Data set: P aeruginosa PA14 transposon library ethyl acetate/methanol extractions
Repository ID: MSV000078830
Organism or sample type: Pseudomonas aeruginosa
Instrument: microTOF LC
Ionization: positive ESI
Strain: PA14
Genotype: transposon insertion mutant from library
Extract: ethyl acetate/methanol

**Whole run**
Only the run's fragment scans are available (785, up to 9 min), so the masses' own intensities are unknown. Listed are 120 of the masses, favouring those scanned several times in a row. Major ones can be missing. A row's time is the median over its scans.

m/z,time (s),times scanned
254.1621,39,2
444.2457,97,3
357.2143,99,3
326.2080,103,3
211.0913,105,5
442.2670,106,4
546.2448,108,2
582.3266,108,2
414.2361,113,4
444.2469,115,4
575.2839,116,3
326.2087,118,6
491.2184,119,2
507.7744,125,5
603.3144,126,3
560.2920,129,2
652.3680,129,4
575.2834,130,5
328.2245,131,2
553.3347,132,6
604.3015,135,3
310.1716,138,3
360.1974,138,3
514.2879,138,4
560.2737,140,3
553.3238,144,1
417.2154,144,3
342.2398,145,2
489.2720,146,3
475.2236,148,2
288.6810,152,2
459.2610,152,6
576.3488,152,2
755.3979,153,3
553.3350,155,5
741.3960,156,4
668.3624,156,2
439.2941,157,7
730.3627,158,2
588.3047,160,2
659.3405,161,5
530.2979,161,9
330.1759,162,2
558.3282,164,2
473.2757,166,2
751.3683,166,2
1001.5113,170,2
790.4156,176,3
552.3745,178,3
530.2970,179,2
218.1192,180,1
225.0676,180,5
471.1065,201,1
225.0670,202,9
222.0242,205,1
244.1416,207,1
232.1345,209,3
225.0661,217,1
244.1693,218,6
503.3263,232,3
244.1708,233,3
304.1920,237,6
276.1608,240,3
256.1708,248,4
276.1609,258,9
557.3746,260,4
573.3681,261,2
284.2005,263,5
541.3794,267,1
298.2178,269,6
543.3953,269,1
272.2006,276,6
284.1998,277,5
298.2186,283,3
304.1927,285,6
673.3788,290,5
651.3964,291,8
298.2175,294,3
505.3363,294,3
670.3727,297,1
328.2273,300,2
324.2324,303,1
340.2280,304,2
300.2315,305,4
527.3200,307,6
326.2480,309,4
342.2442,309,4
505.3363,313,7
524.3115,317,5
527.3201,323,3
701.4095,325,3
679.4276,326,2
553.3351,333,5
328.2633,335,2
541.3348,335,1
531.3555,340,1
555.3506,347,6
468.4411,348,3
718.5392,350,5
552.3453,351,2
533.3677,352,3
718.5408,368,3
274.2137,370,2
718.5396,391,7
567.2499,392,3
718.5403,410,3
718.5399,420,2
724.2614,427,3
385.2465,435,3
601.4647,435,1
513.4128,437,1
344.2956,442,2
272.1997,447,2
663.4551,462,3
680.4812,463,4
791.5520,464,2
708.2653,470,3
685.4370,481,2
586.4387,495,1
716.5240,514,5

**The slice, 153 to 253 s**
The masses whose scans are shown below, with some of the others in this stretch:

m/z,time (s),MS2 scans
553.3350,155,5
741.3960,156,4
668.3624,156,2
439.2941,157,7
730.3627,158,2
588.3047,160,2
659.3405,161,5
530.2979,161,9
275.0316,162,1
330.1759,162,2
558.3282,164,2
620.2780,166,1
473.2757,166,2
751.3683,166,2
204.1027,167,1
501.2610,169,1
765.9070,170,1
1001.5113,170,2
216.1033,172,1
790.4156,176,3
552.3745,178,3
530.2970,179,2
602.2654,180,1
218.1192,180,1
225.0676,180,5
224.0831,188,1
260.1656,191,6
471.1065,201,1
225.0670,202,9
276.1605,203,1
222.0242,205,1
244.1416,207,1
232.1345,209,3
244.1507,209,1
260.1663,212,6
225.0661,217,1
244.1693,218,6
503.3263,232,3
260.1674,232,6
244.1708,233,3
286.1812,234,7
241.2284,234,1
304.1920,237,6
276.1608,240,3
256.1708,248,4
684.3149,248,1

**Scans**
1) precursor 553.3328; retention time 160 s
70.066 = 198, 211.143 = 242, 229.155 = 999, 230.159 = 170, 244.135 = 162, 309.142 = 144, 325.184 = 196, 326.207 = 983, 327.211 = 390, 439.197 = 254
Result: Tentatively CCC(C)C(NC(=O)C(N)CC(N)=O)C(=O)N1CCCC1C(=O)N1CCCC1C(=O)NC(CC(C)C)C(=O)O or a related isomer (C26H44N6O7, [M+H]+). Likely class: Polypeptides. This scan alone may not settle the call.
Candidates for C26H44N6O7 [M+H]+, with the chance of each: CCC(C)C(NC(=O)C(N)CC(N)=O)C(=O)N1CCCC1C(=O)N1CCCC1C(=O)NC(CC(C)C)C(=O)O (0.28); CCC(C)C(NC(=O)C1CCCN1C(=O)C1CCCN1C(=O)C(NC(=O)C(N)CC(N)=O)C(C)CC)C(=O)O (in silico) (0.08); not listed (0.64)
Annotated peaks: 439.197 C18H27N6O7+; 244.135 C15H18NO2+; 229.155 C11H21N2O3+; 70.066 C4H8N+

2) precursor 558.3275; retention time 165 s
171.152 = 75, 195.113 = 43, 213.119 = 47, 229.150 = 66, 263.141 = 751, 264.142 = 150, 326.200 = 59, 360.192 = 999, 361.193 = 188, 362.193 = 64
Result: Likely CC(C)C(N)C(=O)NC(C(=O)N1CCCC1C(=O)N1CCCC1C(=O)NC(Cc1ccccc1)C(=O)O)C(C)C or a close isomer (C29H43N5O6, [M+H]+). Likely class: Polypeptides.
Annotated peaks: 362.193 C20H28NO5+; 213.119 C5H17N4O5+; 195.113 C10H15N2O2+

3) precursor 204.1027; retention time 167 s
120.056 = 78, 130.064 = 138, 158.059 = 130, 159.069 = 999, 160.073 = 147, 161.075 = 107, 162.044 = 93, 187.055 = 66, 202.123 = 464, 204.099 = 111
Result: Reads as calcium adduct ion (CaC9H19NNa+).

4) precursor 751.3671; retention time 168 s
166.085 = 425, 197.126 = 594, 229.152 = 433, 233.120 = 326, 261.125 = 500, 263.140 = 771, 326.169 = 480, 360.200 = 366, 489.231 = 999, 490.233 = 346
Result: Best ion formula, uncertain: C38H51N6O10+. This scan alone may not settle the call.
Candidates for C38H50N6O10 [M+H]+, with the chance of each: CC(C)C(NC(=O)C1CCCN1C(=O)C(N)Cc1ccc(O)cc1)C(=O)NC(CCC(=O)O)C(=O)N1CCCC1C(=O)NC(Cc1ccccc1)C(=O)O (0.42); not listed (0.58)
Annotated peaks: 229.152 C11H21N2O3+; 166.085 C9H12NO2+

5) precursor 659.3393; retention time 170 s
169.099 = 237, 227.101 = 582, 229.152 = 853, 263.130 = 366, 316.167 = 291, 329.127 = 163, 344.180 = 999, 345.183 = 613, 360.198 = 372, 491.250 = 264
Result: Ion C32H47N6O9+, likely [M+H]+ of C32H46N6O9; structure open. Likely class: Carboxylic acids and derivatives. This scan alone may not settle the call.
Candidates for C32H46N6O9 [M+H]+, with the chance of each: CC(N)C(=O)N1CCCC1C(=O)NC(Cc1ccccc1)C(=O)N1CCCC1C(=O)NC(CCC(=O)O)C(=O)NC(C(=O)O)C(C)C (in silico) (0.19); not listed (0.81)
Annotated peaks: 229.152 C11H21N2O3+; 169.099 C8H13N2O2+

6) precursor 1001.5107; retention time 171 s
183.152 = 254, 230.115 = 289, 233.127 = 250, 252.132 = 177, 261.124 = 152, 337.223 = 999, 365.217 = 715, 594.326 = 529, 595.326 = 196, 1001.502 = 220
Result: Tentatively CCC(C)C(NC(=O)C1CCCN1C(=O)CNC(=O)C1CCCN1C(=O)C(Cc1ccccc1)NC(=O)C1CCCN1C(=O)C(N)Cc1ccc(O)cc1)C(=O)N1CCCC1C(=O)NC(CC(N)=O)C(=O)O or a related isomer (C50H68N10O12, [M+H]+). Likely class: Carboxylic acids and derivatives.
Candidates for C50H68N10O12 [M+H]+, with the chance of each: CCC(C)C(NC(=O)C1CCCN1C(=O)CNC(=O)C1CCCN1C(=O)C(Cc1ccccc1)NC(=O)C1CCCN1C(=O)C(N)Cc1ccc(O)cc1)C(=O)N1CCCC1C(=O)NC(CC(N)=O)C(=O)O (0.38); not listed (0.62)

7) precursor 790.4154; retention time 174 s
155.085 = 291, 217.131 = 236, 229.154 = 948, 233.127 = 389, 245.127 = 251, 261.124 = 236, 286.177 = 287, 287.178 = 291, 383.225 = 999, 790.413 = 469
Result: Ion C41H56N7O9+, likely [M+H]+ of C41H55N7O9; structure open.
Candidates for C41H55N7O9 [M+H]+, with the chance of each: CCC(C)C(NC(=O)C1CCCN1C(=O)CNC(=O)C1CCCN1C(=O)C(Cc1ccccc1)NC(=O)C1CCCN1C(=O)C(N)Cc1ccc(O)cc1)C(=O)O (0.43); CCC(C)C(NC(=O)C1CCCN1C(=O)C(Cc1ccccc1)NC(=O)C1CCCN1C(=O)CNC(=O)C1CCCN1C(=O)C(N)Cc1ccc(O)cc1)C(=O)O (0.12); not listed (0.45)
Annotated peaks: 790.413 precursor; 261.124 C14H17N2O3+; 245.127 C14H17N2O2+; 229.154 C11H21N2O3+; 155.085 C12H11+

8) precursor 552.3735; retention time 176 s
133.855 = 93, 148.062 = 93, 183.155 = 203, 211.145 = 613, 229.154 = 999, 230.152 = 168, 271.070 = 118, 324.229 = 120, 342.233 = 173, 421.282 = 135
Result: Best ion formula, uncertain: C28H50N5O6+.
Candidates for C28H49N5O6 [M+H]+, with the chance of each: CCC(C)C(N)C(=O)N1CCCC1C(=O)NC(C(=O)N1CCCC1C(=O)NC(C(=O)O)C(C)CC)C(C)CC (in silico) (0.20); not listed (0.80)
Annotated peaks: 342.233 C12H32N5O6+; 324.229 C17H30N3O3+; 229.154 C11H21N2O3+; 211.145 C11H19N2O2+

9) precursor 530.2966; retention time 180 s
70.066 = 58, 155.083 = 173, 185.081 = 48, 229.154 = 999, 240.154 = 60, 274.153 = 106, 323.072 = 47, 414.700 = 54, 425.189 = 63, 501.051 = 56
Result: Best ion formula, uncertain: C27H40N5O6+.
Candidates for C27H39N5O6 [M+H]+, with the chance of each: CCC(C)C(NC(=O)C1CCCN1C(=O)C(Cc1ccccc1)NC(=O)C1CCCN1C(=O)CN)C(=O)O (0.21); CC=C(NC(=O)C(C)N)C(=O)NC(Cc1ccccc1)C(=O)N1CCCC1C(=O)NC(CC(C)C)C(=O)O (in silico) (0.04); not listed (0.75)
Annotated peaks: 240.154 C8H22N3O5+; 229.154 C11H21N2O3+; 155.083 C7H11N2O2+; 70.066 C4H8N+

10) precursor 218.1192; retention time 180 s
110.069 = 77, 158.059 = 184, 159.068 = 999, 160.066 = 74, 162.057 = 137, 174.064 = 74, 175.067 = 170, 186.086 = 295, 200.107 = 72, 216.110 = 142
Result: Best ion formula, uncertain: C13H16NO2+. This scan alone may not settle the call.
Annotated peaks: 200.107 C13H14NO+ loss of H2O; 162.057 C9H8NO2+ loss of C4H8; 158.059 C10H8NO+ loss of C3H8O

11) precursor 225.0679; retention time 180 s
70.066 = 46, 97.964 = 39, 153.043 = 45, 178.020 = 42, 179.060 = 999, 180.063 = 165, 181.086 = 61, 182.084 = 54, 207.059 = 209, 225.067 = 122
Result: [M+H]+ of C13H8N2O2, probably phenazine-1-carboxylic acid, O=C(O)c1cccc2nc3ccccc3nc12. Likely class: Diazanaphthalenes. This scan alone may not settle the call.
Candidates for C13H8N2O2 [M+H]+, with the chance of each: phenazine-1-carboxylic acid, O=C(O)c1cccc2nc3ccccc3nc12 (0.87); not listed (0.13)
Annotated peaks: 225.067 precursor; 179.060 C12H7N2+ loss of CH2O2

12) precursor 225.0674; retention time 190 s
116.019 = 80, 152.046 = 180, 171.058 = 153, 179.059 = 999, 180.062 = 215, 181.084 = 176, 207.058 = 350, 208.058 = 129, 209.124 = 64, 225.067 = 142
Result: Best structure, with high confidence: phenazine-1-carboxylic acid, O=C(O)c1cccc2nc3ccccc3nc12 (C13H8N2O2, [M+H]+).

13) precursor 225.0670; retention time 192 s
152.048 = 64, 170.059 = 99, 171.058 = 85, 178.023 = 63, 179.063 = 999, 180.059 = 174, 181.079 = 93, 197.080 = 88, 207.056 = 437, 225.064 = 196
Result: Best structure, with high confidence: phenazine-1-carboxylic acid, O=C(O)c1cccc2nc3ccccc3nc12 (C13H8N2O2, [M+H]+).

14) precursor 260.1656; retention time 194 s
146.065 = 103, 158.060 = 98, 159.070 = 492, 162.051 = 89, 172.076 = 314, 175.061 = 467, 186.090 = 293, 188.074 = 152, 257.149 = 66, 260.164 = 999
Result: Reads as calcium adduct ion (CaC15H26N+).

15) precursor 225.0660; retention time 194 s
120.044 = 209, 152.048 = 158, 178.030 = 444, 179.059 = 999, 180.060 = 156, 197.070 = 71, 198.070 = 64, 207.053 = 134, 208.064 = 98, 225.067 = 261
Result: Best ion formula, uncertain: C13H9N2O2+. This scan alone may not settle the call.
Candidates for C13H8N2O2 [M+H]+, with the chance of each: phenazine-1-carboxylic acid, O=C(O)c1cccc2nc3ccccc3nc12 (0.31); not listed (0.69)
Annotated peaks: 225.067 precursor; 207.053 C13H7N2O+ loss of H2O; 197.070 C12H9N2O+ loss of CO; 179.059 C12H7N2+ loss of CH2O2; 152.048 C11H6N+ loss of C2H3NO2; 120.044 C7H6NO+

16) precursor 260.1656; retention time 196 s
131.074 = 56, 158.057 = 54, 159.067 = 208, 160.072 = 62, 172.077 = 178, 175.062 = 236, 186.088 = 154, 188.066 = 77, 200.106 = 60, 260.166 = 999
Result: Reads as calcium adduct ion (CaC15H26N+).

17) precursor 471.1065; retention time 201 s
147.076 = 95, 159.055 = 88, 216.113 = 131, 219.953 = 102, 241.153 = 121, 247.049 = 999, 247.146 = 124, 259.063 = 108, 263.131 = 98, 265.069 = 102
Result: Comes out with scan 12, and together they fit one molecule, C13H8N2O2, as [M+H]+ there and [2M+Na]+ here. So this ion is probably C26H16N4NaO4+.

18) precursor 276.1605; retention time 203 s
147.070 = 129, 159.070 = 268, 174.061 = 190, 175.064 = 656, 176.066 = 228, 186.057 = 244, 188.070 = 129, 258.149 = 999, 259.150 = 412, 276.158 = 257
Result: Best ion formula, uncertain: C16H22NO3+.
Annotated peaks: 276.158 precursor; 258.149 C16H20NO2+ loss of H2O; 188.070 C11H10NO2+ loss of C5H12O

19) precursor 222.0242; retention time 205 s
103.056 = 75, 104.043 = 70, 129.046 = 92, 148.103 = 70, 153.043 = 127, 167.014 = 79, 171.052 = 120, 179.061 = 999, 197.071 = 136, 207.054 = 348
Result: Best ion formula, uncertain: C10H8NO3S+. This scan alone may not settle the call. Much of the strong signal is not assigned to this ion.

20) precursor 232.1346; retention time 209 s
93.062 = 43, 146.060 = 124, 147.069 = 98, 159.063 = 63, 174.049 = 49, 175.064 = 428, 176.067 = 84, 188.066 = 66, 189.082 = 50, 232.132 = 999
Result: Ion C14H18NO2+, likely [M+H]+ of C14H17NO2; structure open. Likely class: Quinolines and derivatives. This scan alone may not settle the call.
Candidates for C14H17NO2 [M+H]+, with the chance of each: 3-hydroxy-2-pentyl-1H-quinolin-4-one, CCCCCc1nc2ccccc2c(O)c1O (in silico) (0.14); not listed (0.86)
Annotated peaks: 232.132 precursor; 146.060 C9H8NO+ loss of C5H10O

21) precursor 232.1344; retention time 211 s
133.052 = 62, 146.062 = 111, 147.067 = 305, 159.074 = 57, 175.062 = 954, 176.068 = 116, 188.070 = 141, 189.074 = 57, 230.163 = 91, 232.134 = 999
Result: Reads as calcium adduct ion (CaC13H22N+).

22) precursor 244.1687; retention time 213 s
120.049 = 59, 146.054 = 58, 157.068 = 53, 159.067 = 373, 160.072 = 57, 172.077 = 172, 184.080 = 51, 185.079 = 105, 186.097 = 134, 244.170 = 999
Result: Ion C16H22NO+, likely [M+H]+ of C16H21NO; structure open.

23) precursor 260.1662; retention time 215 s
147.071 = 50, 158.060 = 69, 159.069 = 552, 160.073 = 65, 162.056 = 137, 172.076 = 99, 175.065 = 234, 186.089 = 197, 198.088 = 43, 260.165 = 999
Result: Reads as calcium adduct ion (CaC15H26N+).

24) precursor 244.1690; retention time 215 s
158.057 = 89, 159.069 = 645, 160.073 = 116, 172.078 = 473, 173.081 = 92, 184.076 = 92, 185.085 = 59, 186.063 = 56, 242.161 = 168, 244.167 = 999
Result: Best structure, with high confidence: HHQ, CCCCCCCc1cc(=O)c2ccccc2[nH]1 (C16H21NO, [M+H]+).

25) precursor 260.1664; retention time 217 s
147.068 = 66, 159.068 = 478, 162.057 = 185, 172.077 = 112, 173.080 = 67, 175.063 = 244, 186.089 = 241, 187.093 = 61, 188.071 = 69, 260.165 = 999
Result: Reads as calcium adduct ion (CaC15H26N+).

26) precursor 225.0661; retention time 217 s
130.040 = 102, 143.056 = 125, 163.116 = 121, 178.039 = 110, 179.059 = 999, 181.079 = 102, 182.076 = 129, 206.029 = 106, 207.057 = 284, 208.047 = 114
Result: [M+H]+ of C13H8N2O2, probably phenazine-1-carboxylic acid, O=C(O)c1cccc2nc3ccccc3nc12.
Candidates for C13H8N2O2 [M+H]+, with the chance of each: phenazine-1-carboxylic acid, O=C(O)c1cccc2nc3ccccc3nc12 (0.71); not listed (0.29)
Annotated peaks: 207.057 C13H7N2O+ loss of H2O; 179.059 C12H7N2+ loss of CH2O2

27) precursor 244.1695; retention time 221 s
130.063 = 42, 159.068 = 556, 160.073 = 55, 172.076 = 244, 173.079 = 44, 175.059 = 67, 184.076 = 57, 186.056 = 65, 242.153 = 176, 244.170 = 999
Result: [M+H]+ of C16H21NO, probably HHQ, CCCCCCCc1cc(=O)c2ccccc2[nH]1. Likely class: Quinolines and derivatives.
Candidates for C16H21NO [M+H]+, with the chance of each: HHQ, CCCCCCCc1cc(=O)c2ccccc2[nH]1 (0.84); not listed (0.16)
Annotated peaks: 244.170 precursor; 172.076 C11H10NO+ (*CCc1cc(=O)c2ccccc2[nH]1)

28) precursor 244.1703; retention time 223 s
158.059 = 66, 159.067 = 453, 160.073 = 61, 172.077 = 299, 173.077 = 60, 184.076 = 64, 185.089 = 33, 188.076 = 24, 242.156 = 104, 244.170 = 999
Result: Ion C16H22NO+, likely [M+H]+ of C16H21NO; structure open. This scan alone may not settle the call.
Annotated peaks: 244.170 precursor; 172.077 C11H10NO+ loss of C5H12; 158.059 C10H8NO+ loss of C6H14

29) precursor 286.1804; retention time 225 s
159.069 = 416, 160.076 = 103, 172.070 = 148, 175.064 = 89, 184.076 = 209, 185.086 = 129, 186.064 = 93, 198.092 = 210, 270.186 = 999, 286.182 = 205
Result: Ion C18H24NO2+, likely [M+H]+ of C18H23NO2; structure open.

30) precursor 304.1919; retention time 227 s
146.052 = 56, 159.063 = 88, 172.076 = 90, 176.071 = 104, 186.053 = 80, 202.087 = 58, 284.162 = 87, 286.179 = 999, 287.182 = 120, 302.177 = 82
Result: Best ion formula, uncertain: C18H26NO3+.
Annotated peaks: 286.179 C18H24NO2+ loss of H2O; 202.087 C12H12NO2+; 176.071 C10H10NO2+; 172.076 C11H10NO+

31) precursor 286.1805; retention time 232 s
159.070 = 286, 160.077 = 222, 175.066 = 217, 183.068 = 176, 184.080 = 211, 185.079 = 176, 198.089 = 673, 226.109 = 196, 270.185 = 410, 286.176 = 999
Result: Ion C18H24NO2+, likely [M+H]+ of C18H23NO2; structure open.

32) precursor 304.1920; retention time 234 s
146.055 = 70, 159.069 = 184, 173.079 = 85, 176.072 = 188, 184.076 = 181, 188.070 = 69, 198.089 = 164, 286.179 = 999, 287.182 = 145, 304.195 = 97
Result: Best ion formula, uncertain: C18H26NO3+.
Annotated peaks: 286.179 C18H24NO2+ loss of H2O; 188.070 C11H10NO2+; 176.072 C10H10NO2+

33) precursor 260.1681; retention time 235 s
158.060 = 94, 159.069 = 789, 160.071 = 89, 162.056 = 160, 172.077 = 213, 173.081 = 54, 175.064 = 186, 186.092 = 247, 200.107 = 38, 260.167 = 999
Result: Reads as calcium adduct ion (CaC15H26N+).

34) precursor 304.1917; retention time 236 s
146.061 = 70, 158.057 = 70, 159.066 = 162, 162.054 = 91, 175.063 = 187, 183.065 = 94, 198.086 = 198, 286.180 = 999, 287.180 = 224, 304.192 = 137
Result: Best ion formula, uncertain: C18H26NO3+.
Annotated peaks: 304.192 precursor; 286.180 C18H24NO2+ loss of H2O; 162.054 C9H8NO2+; 146.061 C9H8NO+

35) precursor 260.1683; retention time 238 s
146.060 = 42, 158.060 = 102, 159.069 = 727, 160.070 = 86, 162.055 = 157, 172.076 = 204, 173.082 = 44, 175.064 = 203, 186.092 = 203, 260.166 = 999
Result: Reads as calcium adduct ion (CaC15H26N+).

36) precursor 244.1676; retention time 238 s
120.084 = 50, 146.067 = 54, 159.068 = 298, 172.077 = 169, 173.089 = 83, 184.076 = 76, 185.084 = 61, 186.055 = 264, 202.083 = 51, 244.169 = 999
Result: Tentatively HHQ, CCCCCCCc1cc(=O)c2ccccc2[nH]1 or a related isomer (C16H21NO, [M+H]+).

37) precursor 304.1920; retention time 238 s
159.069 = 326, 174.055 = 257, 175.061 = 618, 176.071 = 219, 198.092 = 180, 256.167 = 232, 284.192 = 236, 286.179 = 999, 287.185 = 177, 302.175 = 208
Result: Best ion formula, uncertain: C18H26NO3+.
Annotated peaks: 286.179 C18H24NO2+ loss of H2O; 256.167 C17H22NO+ loss of CH4O2; 176.071 C10H10NO2+; 174.055 C10H8NO2+

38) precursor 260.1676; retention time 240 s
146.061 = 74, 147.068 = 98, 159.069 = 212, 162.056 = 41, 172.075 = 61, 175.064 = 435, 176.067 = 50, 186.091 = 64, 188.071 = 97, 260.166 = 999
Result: Reads as calcium adduct ion (CaC15H26N+).

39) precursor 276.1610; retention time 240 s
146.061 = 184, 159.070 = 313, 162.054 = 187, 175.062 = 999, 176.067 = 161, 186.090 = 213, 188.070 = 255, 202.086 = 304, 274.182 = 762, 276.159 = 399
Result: Best ion formula, uncertain: C16H22NO3+. This scan alone may not settle the call.
Candidates, with the chance of each: 2-heptyl-1,3-dihydroxyquinolin-4-one, CCCCCCCc1c(O)c(=O)c2ccccc2n1O as [M+H]+ (0.10); 1-hydroxy-2-(7-hydroxyheptyl)quinolin-1-ium-4-ol, OCCCCCCCc1cc(O)c2ccccc2[n+]1O as [M+H]+ (0.08); 3-hydroxy-2-(7-hydroxyheptyl)-1H-quinolin-4-one, OCCCCCCCc1nc2ccccc2c(O)c1O as [M+H]+ (in silico) (0.08); not listed (0.74)
Annotated peaks: 276.159 precursor; 202.086 C12H12NO2+ loss of C4H10O; 188.070 C11H10NO2+ loss of C5H12O; 186.090 C12H12NO+ loss of C4H10O2; 162.054 C9H8NO2+; 146.061 C9H8NO+

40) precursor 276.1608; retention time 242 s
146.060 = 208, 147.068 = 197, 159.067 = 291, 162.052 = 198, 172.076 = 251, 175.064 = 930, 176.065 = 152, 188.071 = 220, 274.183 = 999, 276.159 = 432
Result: Best ion formula, uncertain: C16H22NO3+. This scan alone may not settle the call.
Annotated peaks: 276.159 precursor; 188.071 C11H10NO2+ loss of C5H12O; 172.076 C11H10NO+; 146.060 C9H8NO+

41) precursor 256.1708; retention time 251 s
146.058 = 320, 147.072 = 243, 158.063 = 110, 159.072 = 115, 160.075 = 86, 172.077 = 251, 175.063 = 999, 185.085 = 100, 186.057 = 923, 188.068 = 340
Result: The ion is C17H22NO+. Much of the strong signal is not assigned to this ion.

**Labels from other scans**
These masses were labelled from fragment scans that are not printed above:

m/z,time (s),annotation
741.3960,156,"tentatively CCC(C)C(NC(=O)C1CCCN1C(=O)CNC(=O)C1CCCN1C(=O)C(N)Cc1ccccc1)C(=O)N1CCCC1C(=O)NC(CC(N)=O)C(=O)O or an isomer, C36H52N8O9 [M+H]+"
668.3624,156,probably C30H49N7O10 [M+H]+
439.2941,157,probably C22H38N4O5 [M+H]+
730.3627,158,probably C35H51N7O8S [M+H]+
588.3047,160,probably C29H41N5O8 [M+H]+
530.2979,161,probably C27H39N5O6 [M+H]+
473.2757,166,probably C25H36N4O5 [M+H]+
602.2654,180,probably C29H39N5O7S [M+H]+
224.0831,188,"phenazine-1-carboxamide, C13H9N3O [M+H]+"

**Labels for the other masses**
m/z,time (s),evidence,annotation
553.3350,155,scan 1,"tentatively CCC(C)C(NC(=O)C(N)CC(N)=O)C(=O)N1CCCC1C(=O)N1CCCC1C(=O)NC(CC(C)C)C(=O)O or an isomer, C26H44N6O7 [M+H]+"
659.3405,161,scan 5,probably C32H46N6O9 [M+H]+
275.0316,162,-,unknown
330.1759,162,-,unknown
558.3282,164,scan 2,"likely CC(C)C(N)C(=O)NC(C(=O)N1CCCC1C(=O)N1CCCC1C(=O)NC(Cc1ccccc1)C(=O)O)C(C)C or an isomer, C29H43N5O6 [M+H]+"
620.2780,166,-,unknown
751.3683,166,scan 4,tentatively C38H51N6O10+
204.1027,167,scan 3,probably a calcium adduct ion
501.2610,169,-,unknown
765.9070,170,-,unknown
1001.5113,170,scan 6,"tentatively CCC(C)C(NC(=O)C1CCCN1C(=O)CNC(=O)C1CCCN1C(=O)C(Cc1ccccc1)NC(=O)C1CCCN1C(=O)C(N)Cc1ccc(O)cc1)C(=O)N1CCCC1C(=O)NC(CC(N)=O)C(=O)O or an isomer, C50H68N10O12 [M+H]+"
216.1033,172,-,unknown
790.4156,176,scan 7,probably C41H55N7O9 [M+H]+
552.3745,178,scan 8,tentatively C28H50N5O6+
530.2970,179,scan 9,tentatively C27H40N5O6+
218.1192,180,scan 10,tentatively C13H16NO2+
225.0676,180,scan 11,"likely phenazine-1-carboxylic acid, C13H8N2O2 [M+H]+"
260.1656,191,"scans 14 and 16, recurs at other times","probably a calcium adduct ion (perhaps background, or a peak's tail)"
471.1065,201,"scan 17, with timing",probably [2M+Na]+ of the molecule that gives 225.0670 (likely phenazine-1-carboxylic acid)
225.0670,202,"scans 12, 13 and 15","likely phenazine-1-carboxylic acid, C13H8N2O2 [M+H]+"
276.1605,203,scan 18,tentatively C16H22NO3+
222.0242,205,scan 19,tentatively C10H8NO3S+ (the spectrum may be mixed)
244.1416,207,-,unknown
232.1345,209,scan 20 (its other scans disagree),probably C14H17NO2 [M+H]+
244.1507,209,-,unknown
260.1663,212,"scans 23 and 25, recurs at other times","probably a calcium adduct ion (perhaps background, or a peak's tail)"
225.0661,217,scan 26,"likely phenazine-1-carboxylic acid, C13H8N2O2 [M+H]+"
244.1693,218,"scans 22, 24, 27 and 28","likely HHQ, C16H21NO [M+H]+"
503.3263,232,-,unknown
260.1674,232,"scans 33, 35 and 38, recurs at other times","probably a calcium adduct ion (perhaps background, or a peak's tail)"
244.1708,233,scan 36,"tentatively HHQ or an isomer, C16H21NO [M+H]+"
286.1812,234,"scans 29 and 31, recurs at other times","probably C18H23NO2 [M+H]+ (perhaps background, or a peak's tail)"
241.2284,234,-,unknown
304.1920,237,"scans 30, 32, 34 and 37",tentatively C18H26NO3+
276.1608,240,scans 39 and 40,tentatively C16H22NO3+
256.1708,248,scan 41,probably C17H22NO+ (the spectrum may be mixed)
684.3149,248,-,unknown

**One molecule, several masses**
- At 202 s, 2 masses probably come from one molecule, likely phenazine-1-carboxylic acid (C13H8N2O2): 225.0670 [M+H]+ and 471.1065 [2M+Na]+.